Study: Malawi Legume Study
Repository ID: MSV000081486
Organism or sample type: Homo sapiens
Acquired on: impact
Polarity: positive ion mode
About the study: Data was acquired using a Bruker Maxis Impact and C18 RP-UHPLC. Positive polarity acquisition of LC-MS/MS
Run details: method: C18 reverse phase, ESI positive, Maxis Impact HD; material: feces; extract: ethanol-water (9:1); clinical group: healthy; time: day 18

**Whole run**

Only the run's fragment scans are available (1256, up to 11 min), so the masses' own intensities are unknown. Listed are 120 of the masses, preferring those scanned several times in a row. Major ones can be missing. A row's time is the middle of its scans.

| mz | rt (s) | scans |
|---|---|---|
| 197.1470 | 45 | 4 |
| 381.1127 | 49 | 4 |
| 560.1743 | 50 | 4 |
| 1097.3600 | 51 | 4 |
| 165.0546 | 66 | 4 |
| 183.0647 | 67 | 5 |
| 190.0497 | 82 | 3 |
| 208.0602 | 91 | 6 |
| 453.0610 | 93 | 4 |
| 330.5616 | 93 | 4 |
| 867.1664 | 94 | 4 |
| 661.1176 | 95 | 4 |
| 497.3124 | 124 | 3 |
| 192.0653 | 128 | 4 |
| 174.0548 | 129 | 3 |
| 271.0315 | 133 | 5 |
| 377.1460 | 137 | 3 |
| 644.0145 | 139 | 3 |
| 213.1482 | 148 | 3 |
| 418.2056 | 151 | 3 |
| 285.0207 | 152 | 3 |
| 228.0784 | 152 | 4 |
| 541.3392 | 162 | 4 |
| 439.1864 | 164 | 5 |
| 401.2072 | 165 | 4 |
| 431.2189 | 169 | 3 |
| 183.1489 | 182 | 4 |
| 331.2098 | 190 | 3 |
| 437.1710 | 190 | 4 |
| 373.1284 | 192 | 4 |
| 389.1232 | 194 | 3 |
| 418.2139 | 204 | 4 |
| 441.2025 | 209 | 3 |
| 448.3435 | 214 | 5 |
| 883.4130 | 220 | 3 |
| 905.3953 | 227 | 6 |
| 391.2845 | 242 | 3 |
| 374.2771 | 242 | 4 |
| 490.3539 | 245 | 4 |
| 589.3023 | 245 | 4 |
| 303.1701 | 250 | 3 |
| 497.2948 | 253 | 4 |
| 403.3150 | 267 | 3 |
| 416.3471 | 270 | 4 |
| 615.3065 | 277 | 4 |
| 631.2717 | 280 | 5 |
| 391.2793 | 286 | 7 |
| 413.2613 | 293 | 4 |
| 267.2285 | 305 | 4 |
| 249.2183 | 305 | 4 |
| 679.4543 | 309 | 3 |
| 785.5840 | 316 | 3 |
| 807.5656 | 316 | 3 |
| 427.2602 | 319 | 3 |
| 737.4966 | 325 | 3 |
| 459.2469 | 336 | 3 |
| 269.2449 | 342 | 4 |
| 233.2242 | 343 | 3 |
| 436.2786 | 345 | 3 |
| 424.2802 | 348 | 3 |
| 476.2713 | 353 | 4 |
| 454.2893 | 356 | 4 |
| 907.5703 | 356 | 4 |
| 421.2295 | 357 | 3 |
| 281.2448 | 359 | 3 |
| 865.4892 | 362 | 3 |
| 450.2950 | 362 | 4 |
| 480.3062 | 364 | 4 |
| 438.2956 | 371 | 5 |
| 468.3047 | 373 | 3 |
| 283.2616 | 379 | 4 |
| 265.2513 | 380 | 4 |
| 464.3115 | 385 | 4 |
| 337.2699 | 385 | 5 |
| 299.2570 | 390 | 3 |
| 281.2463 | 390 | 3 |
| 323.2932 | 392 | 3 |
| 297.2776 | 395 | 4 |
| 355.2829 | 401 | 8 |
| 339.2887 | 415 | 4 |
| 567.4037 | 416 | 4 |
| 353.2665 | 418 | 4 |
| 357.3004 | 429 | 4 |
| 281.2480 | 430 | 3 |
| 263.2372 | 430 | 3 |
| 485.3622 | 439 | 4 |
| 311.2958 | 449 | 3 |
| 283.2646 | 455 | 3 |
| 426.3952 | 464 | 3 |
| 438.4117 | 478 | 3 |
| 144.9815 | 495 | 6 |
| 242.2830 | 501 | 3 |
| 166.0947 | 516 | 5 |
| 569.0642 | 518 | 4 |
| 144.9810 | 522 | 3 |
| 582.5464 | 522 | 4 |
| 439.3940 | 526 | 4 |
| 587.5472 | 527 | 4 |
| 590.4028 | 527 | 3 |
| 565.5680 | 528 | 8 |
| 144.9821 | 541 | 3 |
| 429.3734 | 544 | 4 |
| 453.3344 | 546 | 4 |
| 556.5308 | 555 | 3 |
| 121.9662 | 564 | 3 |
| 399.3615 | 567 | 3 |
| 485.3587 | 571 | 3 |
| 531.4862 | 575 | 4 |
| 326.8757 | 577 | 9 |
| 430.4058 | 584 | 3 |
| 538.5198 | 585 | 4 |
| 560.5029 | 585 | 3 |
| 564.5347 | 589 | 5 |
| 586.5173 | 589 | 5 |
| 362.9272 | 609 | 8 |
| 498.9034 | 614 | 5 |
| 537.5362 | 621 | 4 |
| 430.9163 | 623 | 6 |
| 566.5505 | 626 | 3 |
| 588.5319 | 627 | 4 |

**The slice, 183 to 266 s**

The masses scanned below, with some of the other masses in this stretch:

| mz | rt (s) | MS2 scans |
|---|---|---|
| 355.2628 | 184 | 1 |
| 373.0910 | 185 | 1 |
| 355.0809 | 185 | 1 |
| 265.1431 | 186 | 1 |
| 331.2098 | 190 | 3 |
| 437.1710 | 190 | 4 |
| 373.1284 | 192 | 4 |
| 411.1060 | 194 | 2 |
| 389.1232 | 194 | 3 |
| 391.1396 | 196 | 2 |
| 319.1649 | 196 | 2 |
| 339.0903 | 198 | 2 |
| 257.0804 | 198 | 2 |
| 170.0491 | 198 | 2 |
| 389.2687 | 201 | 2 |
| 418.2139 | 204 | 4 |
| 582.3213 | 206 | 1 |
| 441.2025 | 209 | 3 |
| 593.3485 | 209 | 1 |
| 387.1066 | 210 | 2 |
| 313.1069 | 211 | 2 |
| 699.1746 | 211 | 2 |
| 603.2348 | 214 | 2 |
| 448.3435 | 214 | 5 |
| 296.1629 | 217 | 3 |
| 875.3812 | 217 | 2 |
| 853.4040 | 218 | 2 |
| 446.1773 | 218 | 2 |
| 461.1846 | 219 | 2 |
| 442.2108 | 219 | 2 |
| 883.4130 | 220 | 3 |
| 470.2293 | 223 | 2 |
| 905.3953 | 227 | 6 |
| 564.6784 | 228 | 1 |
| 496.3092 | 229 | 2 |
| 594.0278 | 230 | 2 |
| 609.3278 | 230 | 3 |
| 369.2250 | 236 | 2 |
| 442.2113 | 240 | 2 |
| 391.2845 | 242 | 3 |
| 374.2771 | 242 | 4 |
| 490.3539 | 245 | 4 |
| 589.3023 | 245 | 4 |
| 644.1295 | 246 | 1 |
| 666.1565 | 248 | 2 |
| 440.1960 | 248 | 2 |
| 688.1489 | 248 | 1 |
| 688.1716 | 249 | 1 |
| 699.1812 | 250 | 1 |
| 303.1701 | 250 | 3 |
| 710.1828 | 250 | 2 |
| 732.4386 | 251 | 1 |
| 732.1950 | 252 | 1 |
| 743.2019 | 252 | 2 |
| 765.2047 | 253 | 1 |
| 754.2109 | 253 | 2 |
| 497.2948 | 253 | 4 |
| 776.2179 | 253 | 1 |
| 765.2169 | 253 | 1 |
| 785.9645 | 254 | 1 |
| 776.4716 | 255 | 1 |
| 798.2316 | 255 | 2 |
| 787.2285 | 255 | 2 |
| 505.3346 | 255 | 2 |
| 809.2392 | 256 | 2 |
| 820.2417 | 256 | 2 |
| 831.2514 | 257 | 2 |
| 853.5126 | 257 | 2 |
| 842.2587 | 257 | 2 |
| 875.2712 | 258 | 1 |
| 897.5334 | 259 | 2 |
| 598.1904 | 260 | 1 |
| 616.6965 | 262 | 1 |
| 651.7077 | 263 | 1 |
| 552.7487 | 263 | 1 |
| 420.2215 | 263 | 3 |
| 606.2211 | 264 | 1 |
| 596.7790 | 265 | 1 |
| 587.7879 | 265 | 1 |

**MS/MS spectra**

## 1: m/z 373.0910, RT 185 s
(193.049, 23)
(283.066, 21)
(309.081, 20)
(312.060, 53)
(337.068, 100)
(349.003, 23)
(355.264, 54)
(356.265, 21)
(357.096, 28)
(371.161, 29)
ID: Best ion formula, uncertain: C19H17O8+. Some main peaks are unassigned, so the spectrum may be mixed.

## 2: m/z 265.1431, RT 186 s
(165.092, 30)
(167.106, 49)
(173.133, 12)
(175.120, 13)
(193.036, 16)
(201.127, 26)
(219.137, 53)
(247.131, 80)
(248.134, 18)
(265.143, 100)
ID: Ion formula C15H21O4+; adduct and structure open. Estimated probability 0.99.
Fragment ions:
265.143: precursor
247.131: C15H19O3+ (loss of H2O)
219.137: C14H19O2+ (loss of CH2O2)
201.127: C14H17O+ (loss of CH2O2 + H2O)
173.133: C13H17+ (loss of C2H4O4)
167.106: C10H15O2+ (loss of C5H6O2)
165.092: C10H13O2+ (loss of C5H8O2)

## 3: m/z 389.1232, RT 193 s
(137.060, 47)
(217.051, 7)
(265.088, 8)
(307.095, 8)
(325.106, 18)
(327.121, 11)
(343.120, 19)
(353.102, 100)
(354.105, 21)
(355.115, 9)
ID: Ion C20H21O8+, likely [M+H]+ of C20H20O8; structure open. Estimated probability 0.97.
Candidates for C20H20O8 [M+H]+, with the chance of each:
0.18 COc1cc(C2OC(O)C3C(c4ccc(O)c(OC)c4)OC(=O)C23)ccc1O
0.06 COc1cc(C2C(C(=O)O)C(C(=O)O)C2c2ccc(O)c(OC)c2)ccc1O
0.03 COc1cc(C2Oc3c(OC)cc(C=CC(=O)O)cc3C2C(O)O)ccc1O
0.03 COc1cc(C=C(C(=O)O)C(Cc2ccc(O)c(OC)c2)C(=O)O)ccc1O (in silico)
0.70 something else
Fragment ions:
353.102: C20H17O6+ (loss of 2 H2O)
343.120: C19H19O6+ (loss of CH2O2)
327.121: C19H19O5+ (loss of CH2O3)
325.106: C19H17O5+ (loss of CH2O2 + H2O)
307.095: C19H15O4+
265.088: C17H13O3+ (loss of C3H8O5)
217.051: C12H9O4+ (loss of C8H12O4)
137.060: C8H9O2+

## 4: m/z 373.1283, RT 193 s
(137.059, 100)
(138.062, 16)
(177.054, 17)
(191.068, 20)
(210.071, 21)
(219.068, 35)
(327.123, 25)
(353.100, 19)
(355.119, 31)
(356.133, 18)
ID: Ion formula C20H21O7+; adduct and structure open. Estimated probability 0.91.
Candidates for C20H20O7 [M+H]+, with the chance of each:
0.14 COc1cc(C2OC(=O)C3C(c4ccc(O)c(OC)c4)OCC23)ccc1O
0.08 COc1cc(O)cc(C2OC(=O)C3C(c4cc(O)cc(OC)c4)OCC23)c1
0.06 COc1cc(CC2C(=O)OCC2c2cc(OC)c3c(c2)OCO3)ccc1O
0.72 something else
Fragment ions:
355.119: C20H19O6+ (loss of H2O)
327.123: C19H19O5+ (loss of CH2O2)
177.054: C10H9O3+ (loss of C10H12O4)
137.059: C8H9O2+

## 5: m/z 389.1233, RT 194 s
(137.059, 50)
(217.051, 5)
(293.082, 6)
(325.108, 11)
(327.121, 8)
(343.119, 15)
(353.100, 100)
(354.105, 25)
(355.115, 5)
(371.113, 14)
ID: Ion C20H21O8+, likely [M+H]+ of C20H20O8; structure open. Estimated probability 0.97.
Candidates for C20H20O8 [M+H]+, with the chance of each:
0.18 COc1cc(C2OC(O)C3C(c4ccc(O)c(OC)c4)OC(=O)C23)ccc1O
0.06 COc1cc(C2C(C(=O)O)C(C(=O)O)C2c2ccc(O)c(OC)c2)ccc1O
0.03 COc1cc(C2Oc3c(OC)cc(C=CC(=O)O)cc3C2C(O)O)ccc1O
0.03 COc1cc(C=C(C(=O)O)C(Cc2ccc(O)c(OC)c2)C(=O)O)ccc1O (in silico)
0.70 something else
Fragment ions:
371.113: C20H19O7+ (loss of H2O)
353.100: C20H17O6+ (loss of 2 H2O)
343.119: C19H19O6+ (loss of CH2O2)
327.121: C19H19O5+ (loss of CH2O3)
325.108: C19H17O5+ (loss of CH2O2 + H2O)
293.082: C18H13O4+
217.051: C12H9O4+ (loss of C8H12O4)
137.059: C8H9O2+

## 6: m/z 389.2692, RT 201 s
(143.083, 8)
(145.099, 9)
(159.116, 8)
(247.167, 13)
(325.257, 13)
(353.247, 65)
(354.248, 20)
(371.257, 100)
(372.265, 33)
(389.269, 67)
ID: Ion formula C24H37O4+; adduct and structure open. Estimated probability 1.00.
Candidates, with the chance of each:
0.04 3beta-Hydroxy-11-oxo-5beta-chol-8-en-24-oic Acid, CC(CCC(=O)O)C1CCC2C3=C(C(=O)CC21C)C1(C)CCC(O)CC1CC3 as [M+H]+
0.04 3,12-Diketocholanic acid, CC(CCC(=O)O)C1CCC2C3CCC4CC(=O)CCC4(C)C3CC(=O)C12C as [M+H]+
0.03 3beta,7alpha,12alpha-Trihydroxychol-5-en-24-oic Acid, CC(CCC(=O)O)C1CCC2C3C(O)C=C4CC(O)CCC4(C)C3CC(O)C12C as [M+H-H2O]+
0.89 something else
Fragment ions:
389.269: precursor
371.257: C24H35O3+ (loss of H2O)
353.247: C24H33O2+ (loss of 2 H2O)
159.116: C12H15+

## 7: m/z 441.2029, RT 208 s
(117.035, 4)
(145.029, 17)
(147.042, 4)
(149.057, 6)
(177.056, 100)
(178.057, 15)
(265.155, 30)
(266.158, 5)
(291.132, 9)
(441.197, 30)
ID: [M+H]+ of C24H28N2O6. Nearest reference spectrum Diferuloyl putrescine, COc1cc(C=CC(=O)NCCCCNC(=O)C=Cc2ccc(O)c(OC)c2)ccc1O; the fit is partial, so an isomer is as likely.
Fragment ions:
441.197: precursor
265.155: C14H21N2O3+ (loss of C10H8O3)
177.056: C10H9O3+
149.057: C4H9N2O4+
145.029: C9H5O2+

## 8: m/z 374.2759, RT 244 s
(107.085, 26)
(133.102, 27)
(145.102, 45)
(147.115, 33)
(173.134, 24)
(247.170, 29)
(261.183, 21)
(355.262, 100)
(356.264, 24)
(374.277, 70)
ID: Fragments with one fitting formula: 145.102 C11H13+, 133.102 C10H13+, 107.085 C8H11+.

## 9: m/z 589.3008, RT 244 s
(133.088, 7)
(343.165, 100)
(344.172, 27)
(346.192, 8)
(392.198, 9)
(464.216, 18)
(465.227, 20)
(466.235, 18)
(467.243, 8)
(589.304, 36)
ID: Ion C33H41N4O6+, likely [M+H]+ of C33H40N4O6; structure open. Estimated probability 0.80.
Candidates for C33H40N4O6 [M+H]+, with the chance of each:
0.43 C=CC1=C(C)C(CC2=NC(=Cc3[nH]c(CC4NC(=O)C(C)=C4CC)c(C)c3CCC(=O)O)C(CCC(=O)O)=C2C)NC1=O
0.04 C=CC1=C(C)C(=O)NC1CC1=NC(=Cc2[nH]c(CC3NC(=O)C(CC)=C3C)c(C)c2CCC(=O)O)C(CCC(=O)O)=C1C
0.53 something else
Fragment ions:
589.304: precursor
465.227: C28H33O6+ (loss of C5H8N4)
464.216: C26H30N3O5+ (loss of C7H11NO)
392.198: C23H26N3O3+ (loss of C10H15NO3)
346.192: C22H24N3O+
343.165: C19H23N2O4+

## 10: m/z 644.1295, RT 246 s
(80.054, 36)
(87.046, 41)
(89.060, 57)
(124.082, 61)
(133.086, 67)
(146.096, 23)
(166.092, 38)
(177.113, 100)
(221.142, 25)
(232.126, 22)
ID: Fragments with one fitting formula: 146.096 C10H12N+, 89.060 C4H9O2+. Often a marker: 89.060 (polyethylene glycol unit); isomers are possible.

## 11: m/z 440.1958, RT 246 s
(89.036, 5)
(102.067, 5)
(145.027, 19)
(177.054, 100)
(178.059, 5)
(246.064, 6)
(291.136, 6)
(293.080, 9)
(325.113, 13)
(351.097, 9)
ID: Best ion formula, uncertain: C21H30NO9+. A better scan would help confirm this. Estimated probability 0.67.
Fragment ions:
293.080: C18H13O4+
291.136: C20H19O2+
177.054: C10H9O3+
145.027: C9H5O2+

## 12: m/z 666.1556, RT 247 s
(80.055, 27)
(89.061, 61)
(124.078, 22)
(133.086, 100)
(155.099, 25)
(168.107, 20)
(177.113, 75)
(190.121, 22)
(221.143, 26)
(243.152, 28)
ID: Fragments with one fitting formula: 89.061 C4H9O2+. Often a marker: 89.061 (polyethylene glycol unit); isomers are possible.

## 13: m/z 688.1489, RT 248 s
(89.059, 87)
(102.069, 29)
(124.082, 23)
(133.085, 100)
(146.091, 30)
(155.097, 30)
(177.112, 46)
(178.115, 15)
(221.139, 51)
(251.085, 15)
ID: Fragments with one fitting formula: 89.059 C4H9O2+. Often a marker: 89.059 (polyethylene glycol unit); isomers are possible.

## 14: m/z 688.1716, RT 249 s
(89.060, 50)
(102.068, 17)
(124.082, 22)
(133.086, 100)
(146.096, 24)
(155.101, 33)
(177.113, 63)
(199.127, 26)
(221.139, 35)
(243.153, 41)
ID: Fragments with one fitting formula: 146.096 C10H12N+, 89.060 C4H9O2+. Often a marker: 89.060 (polyethylene glycol unit); isomers are possible.

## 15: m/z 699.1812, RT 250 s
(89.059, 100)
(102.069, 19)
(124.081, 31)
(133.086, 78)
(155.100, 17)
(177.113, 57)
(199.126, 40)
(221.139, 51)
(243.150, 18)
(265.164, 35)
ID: Fragments with one fitting formula: 89.059 C4H9O2+. Often a marker: 89.059 (polyethylene glycol unit); isomers are possible.

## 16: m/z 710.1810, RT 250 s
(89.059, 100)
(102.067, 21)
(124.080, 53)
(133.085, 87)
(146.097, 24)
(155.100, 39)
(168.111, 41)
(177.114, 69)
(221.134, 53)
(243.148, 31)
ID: Fragments with one fitting formula: 146.097 C10H12N+, 89.059 C4H9O2+. Often a marker: 89.059 (polyethylene glycol unit); isomers are possible.

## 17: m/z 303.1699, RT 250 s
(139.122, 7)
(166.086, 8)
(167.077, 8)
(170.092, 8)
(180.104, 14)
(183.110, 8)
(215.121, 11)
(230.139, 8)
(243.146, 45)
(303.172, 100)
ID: Ion formula C17H23N2O3+; adduct and structure open. A better scan would help confirm this.

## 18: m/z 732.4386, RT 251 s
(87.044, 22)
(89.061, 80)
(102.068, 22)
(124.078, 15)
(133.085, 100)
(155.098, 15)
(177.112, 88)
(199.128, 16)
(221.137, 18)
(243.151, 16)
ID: Fragments with one fitting formula: 89.061 C4H9O2+, 87.044 C4H7O2+. Often a marker: 89.061 (polyethylene glycol unit); isomers are possible.

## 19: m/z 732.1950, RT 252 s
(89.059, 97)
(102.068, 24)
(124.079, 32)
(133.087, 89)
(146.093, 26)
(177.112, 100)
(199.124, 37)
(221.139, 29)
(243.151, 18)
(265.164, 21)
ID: Best ion formula, uncertain: C37H34NO15+. A better scan would help confirm this. Estimated probability 0.74.
Fragment ions:
177.112: C8H17O4+
133.087: C6H13O3+
89.059: C4H9O2+

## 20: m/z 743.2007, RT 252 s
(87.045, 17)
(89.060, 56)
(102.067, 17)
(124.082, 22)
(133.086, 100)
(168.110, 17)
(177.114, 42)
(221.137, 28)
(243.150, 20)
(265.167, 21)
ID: Fragments with one fitting formula: 89.060 C4H9O2+, 87.045 C4H7O2+. Often a marker: 89.060 (polyethylene glycol unit); isomers are possible.

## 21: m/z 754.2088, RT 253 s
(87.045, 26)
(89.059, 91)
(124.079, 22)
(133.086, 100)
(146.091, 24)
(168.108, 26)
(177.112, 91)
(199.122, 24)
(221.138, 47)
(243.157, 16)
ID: Fragments with one fitting formula: 89.059 C4H9O2+. Often a marker: 89.059 (polyethylene glycol unit); isomers are possible.

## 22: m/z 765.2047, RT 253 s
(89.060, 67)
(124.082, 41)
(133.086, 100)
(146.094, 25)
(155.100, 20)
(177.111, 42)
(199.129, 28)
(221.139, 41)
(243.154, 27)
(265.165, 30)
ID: Fragments with one fitting formula: 89.060 C4H9O2+. Often a marker: 89.060 (polyethylene glycol unit); isomers are possible.

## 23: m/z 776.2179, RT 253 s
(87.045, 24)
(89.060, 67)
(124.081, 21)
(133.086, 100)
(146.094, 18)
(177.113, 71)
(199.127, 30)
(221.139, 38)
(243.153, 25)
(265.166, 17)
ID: Best ion formula, uncertain: C32H42NO21+. A better scan would help confirm this. Estimated probability 0.69.
Fragment ions:
265.166: C12H25O6+
221.139: C10H21O5+
177.113: C8H17O4+
133.086: C6H13O3+
89.060: C4H9O2+
87.045: C4H7O2+

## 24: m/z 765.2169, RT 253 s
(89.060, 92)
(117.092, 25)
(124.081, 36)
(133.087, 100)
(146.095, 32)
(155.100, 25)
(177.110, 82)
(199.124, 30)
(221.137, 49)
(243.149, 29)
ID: Fragments with one fitting formula: 117.092 C6H13O2+, 89.060 C4H9O2+. Often a marker: 89.060 (polyethylene glycol unit); isomers are possible.

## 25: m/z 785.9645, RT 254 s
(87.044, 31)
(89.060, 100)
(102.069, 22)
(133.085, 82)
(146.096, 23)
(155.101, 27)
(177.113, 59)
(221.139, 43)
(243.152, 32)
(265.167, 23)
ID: Fragments with one fitting formula: 146.096 C10H12N+, 89.060 C4H9O2+, 87.044 C4H7O2+. Often a marker: 89.060 (polyethylene glycol unit); isomers are possible.

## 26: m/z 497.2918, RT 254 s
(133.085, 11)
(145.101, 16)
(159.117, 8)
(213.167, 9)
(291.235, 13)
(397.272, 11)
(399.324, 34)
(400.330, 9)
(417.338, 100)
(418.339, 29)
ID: Likely 5b-Cyprinol sulfate, CC(CCCC(CO)COS(=O)(=O)O)C1CCC2C3C(O)CC4CC(O)CCC4(C)C3CC(O)C12C or a close isomer (C27H48O8S, [M+H-2H2O]+). Estimated probability 0.86.
Fragment ions:
417.338: C27H45O3+ (loss of SO3)
399.324: C27H43O2+ (loss of H2O4S)
397.272: C26H37O3+
291.235: C16H35O2S+
213.167: C13H25S+
159.117: C12H15+
145.101: C11H13+

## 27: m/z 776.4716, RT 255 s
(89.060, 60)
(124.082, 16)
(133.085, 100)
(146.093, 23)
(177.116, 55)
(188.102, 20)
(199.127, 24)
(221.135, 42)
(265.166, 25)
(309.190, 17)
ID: Fragments with one fitting formula: 89.060 C4H9O2+. Often a marker: 89.060 (polyethylene glycol unit); isomers are possible.

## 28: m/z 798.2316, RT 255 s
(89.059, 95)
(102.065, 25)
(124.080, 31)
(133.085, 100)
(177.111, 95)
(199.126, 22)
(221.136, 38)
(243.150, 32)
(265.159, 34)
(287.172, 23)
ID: Fragments with one fitting formula: 102.065 C3H8N3O+, 89.059 C4H9O2+. Often a marker: 89.059 (polyethylene glycol unit); isomers are possible.

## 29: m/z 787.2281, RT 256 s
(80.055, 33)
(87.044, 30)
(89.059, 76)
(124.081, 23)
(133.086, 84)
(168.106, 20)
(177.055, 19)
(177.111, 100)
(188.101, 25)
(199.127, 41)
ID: Fragments with one fitting formula: 89.059 C4H9O2+, 87.044 C4H7O2+. Often a marker: 89.059 (polyethylene glycol unit); isomers are possible.

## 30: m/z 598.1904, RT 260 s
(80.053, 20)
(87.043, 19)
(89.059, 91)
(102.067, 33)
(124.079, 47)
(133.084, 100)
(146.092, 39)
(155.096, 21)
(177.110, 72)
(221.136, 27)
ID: Fragments with one fitting formula: 89.059 C4H9O2+. Often a marker: 89.059 (polyethylene glycol unit); isomers are possible.

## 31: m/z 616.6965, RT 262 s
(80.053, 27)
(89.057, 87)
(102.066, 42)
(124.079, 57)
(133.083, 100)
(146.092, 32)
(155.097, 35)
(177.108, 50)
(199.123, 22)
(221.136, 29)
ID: Fragments with one fitting formula: 146.092 C5H12N3O2+, 102.066 C3H8N3O+.

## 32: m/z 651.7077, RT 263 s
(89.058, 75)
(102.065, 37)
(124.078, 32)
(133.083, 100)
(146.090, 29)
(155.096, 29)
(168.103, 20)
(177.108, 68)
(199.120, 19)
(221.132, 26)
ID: Fragments with one fitting formula: 168.103 C9H14NO2+, 102.065 C3H8N3O+.

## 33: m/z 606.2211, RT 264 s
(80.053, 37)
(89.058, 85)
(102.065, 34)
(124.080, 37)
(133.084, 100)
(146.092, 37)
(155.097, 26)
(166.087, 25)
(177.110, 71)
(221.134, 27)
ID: Best ion formula, uncertain: C33H33N3NaO7+. This ion alone may not settle the call. Estimated probability 0.78.
Fragment ions:
221.134: C17H17+
166.087: C9H12NO2+
146.092: C5H12N3O2+
102.065: C3H8N3O+

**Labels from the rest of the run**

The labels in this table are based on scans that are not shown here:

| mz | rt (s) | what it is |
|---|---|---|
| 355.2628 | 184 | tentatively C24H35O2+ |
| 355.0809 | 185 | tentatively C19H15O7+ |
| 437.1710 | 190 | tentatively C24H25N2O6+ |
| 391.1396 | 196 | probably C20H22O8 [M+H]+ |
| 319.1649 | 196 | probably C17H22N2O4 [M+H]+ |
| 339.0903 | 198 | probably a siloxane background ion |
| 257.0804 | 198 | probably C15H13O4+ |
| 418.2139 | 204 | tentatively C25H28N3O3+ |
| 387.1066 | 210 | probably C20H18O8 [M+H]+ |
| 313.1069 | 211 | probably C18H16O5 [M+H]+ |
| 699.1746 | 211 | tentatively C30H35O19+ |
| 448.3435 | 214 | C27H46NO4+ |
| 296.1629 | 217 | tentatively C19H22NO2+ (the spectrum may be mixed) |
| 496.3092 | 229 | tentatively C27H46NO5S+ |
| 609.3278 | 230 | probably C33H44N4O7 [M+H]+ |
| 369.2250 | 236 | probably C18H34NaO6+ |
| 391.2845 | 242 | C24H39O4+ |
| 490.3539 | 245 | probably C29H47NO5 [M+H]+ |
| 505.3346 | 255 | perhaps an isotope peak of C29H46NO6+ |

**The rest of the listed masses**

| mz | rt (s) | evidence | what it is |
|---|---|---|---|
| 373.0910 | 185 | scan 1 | tentatively C19H17O8+ (the spectrum may be mixed) |
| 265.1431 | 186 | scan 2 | C15H21O4+ |
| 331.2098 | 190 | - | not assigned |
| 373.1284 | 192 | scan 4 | C20H21O7+ |
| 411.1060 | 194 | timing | probably [M+Na]+ of the molecule that gives 389.1232 (C20H20O8) |
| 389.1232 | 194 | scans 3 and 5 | probably C20H20O8 [M+H]+ |
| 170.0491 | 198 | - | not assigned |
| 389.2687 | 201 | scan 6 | C24H37O4+ |
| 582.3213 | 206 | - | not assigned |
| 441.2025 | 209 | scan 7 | tentatively Diferuloyl putrescine or an isomer, C24H28N2O6 [M+H]+ |
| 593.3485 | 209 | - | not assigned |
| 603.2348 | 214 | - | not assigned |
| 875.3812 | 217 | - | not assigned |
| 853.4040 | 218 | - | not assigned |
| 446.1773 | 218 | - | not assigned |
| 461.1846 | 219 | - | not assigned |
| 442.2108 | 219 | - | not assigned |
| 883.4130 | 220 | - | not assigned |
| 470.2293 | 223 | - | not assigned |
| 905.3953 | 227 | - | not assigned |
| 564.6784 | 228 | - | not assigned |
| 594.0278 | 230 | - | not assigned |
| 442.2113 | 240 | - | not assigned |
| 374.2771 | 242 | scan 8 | not assigned |
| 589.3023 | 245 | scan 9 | probably C33H40N4O6 [M+H]+ |
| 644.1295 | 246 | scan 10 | not assigned |
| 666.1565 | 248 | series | likely a PEG-type polymer or detergent, in a series with steps of C2H4O |
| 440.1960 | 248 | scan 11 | tentatively C21H30NO9+ |
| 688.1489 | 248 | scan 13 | not assigned |
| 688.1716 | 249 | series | likely a PEG-type polymer or detergent, in a series with steps of C2H4O |
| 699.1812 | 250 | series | likely a PEG-type polymer or detergent, in a series with steps of C2H4O |
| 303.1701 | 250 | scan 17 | probably C17H23N2O3+ |
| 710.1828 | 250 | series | likely a PEG-type polymer or detergent, in a series with steps of C2H4O |
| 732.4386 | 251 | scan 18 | not assigned |
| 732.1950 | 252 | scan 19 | tentatively C37H34NO15+, in a PEG-type series, so probably a contaminant |
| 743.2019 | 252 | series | likely a PEG-type polymer or detergent, in a series with steps of C2H4O |
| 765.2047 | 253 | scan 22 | not assigned |
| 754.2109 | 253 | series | likely a PEG-type polymer or detergent, in a series with steps of C2H4O |
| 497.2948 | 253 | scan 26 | likely 5b-Cyprinol sulfate or an isomer, C27H48O8S [M+H-2H2O]+ |
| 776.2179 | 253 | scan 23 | tentatively C32H42NO21+, in a PEG-type series, so probably a contaminant |
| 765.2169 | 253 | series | likely a PEG-type polymer or detergent, in a series with steps of C2H4O |
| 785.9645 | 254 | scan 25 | not assigned |
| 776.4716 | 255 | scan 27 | not assigned |
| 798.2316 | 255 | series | likely a PEG-type polymer or detergent, in a series with steps of C2H4O |
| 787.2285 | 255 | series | likely a PEG-type polymer or detergent, in a series with steps of C2H4O |
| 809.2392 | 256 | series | likely a PEG-type polymer or detergent, in a series with steps of C2H4O |
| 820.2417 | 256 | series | likely a PEG-type polymer or detergent, in a series with steps of C2H4O |
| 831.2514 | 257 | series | likely a PEG-type polymer or detergent, in a series with steps of C2H4O |
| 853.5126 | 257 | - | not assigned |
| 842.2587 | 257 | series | likely a PEG-type polymer or detergent, in a series with steps of C2H4O |
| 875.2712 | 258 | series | likely a PEG-type polymer or detergent, in a series with steps of C2H4O |
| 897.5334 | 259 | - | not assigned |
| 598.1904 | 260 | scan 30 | not assigned |
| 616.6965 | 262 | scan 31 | not assigned |
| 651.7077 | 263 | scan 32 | not assigned |
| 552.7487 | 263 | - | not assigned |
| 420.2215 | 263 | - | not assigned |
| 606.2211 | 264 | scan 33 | tentatively C33H33N3NaO7+ |
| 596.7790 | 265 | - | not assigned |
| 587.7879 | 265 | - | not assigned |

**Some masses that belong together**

- At 194 s, 2 masses probably come from one molecule, C20H20O8: 389.1232 [M+H]+ and 411.1060 [M+Na]+.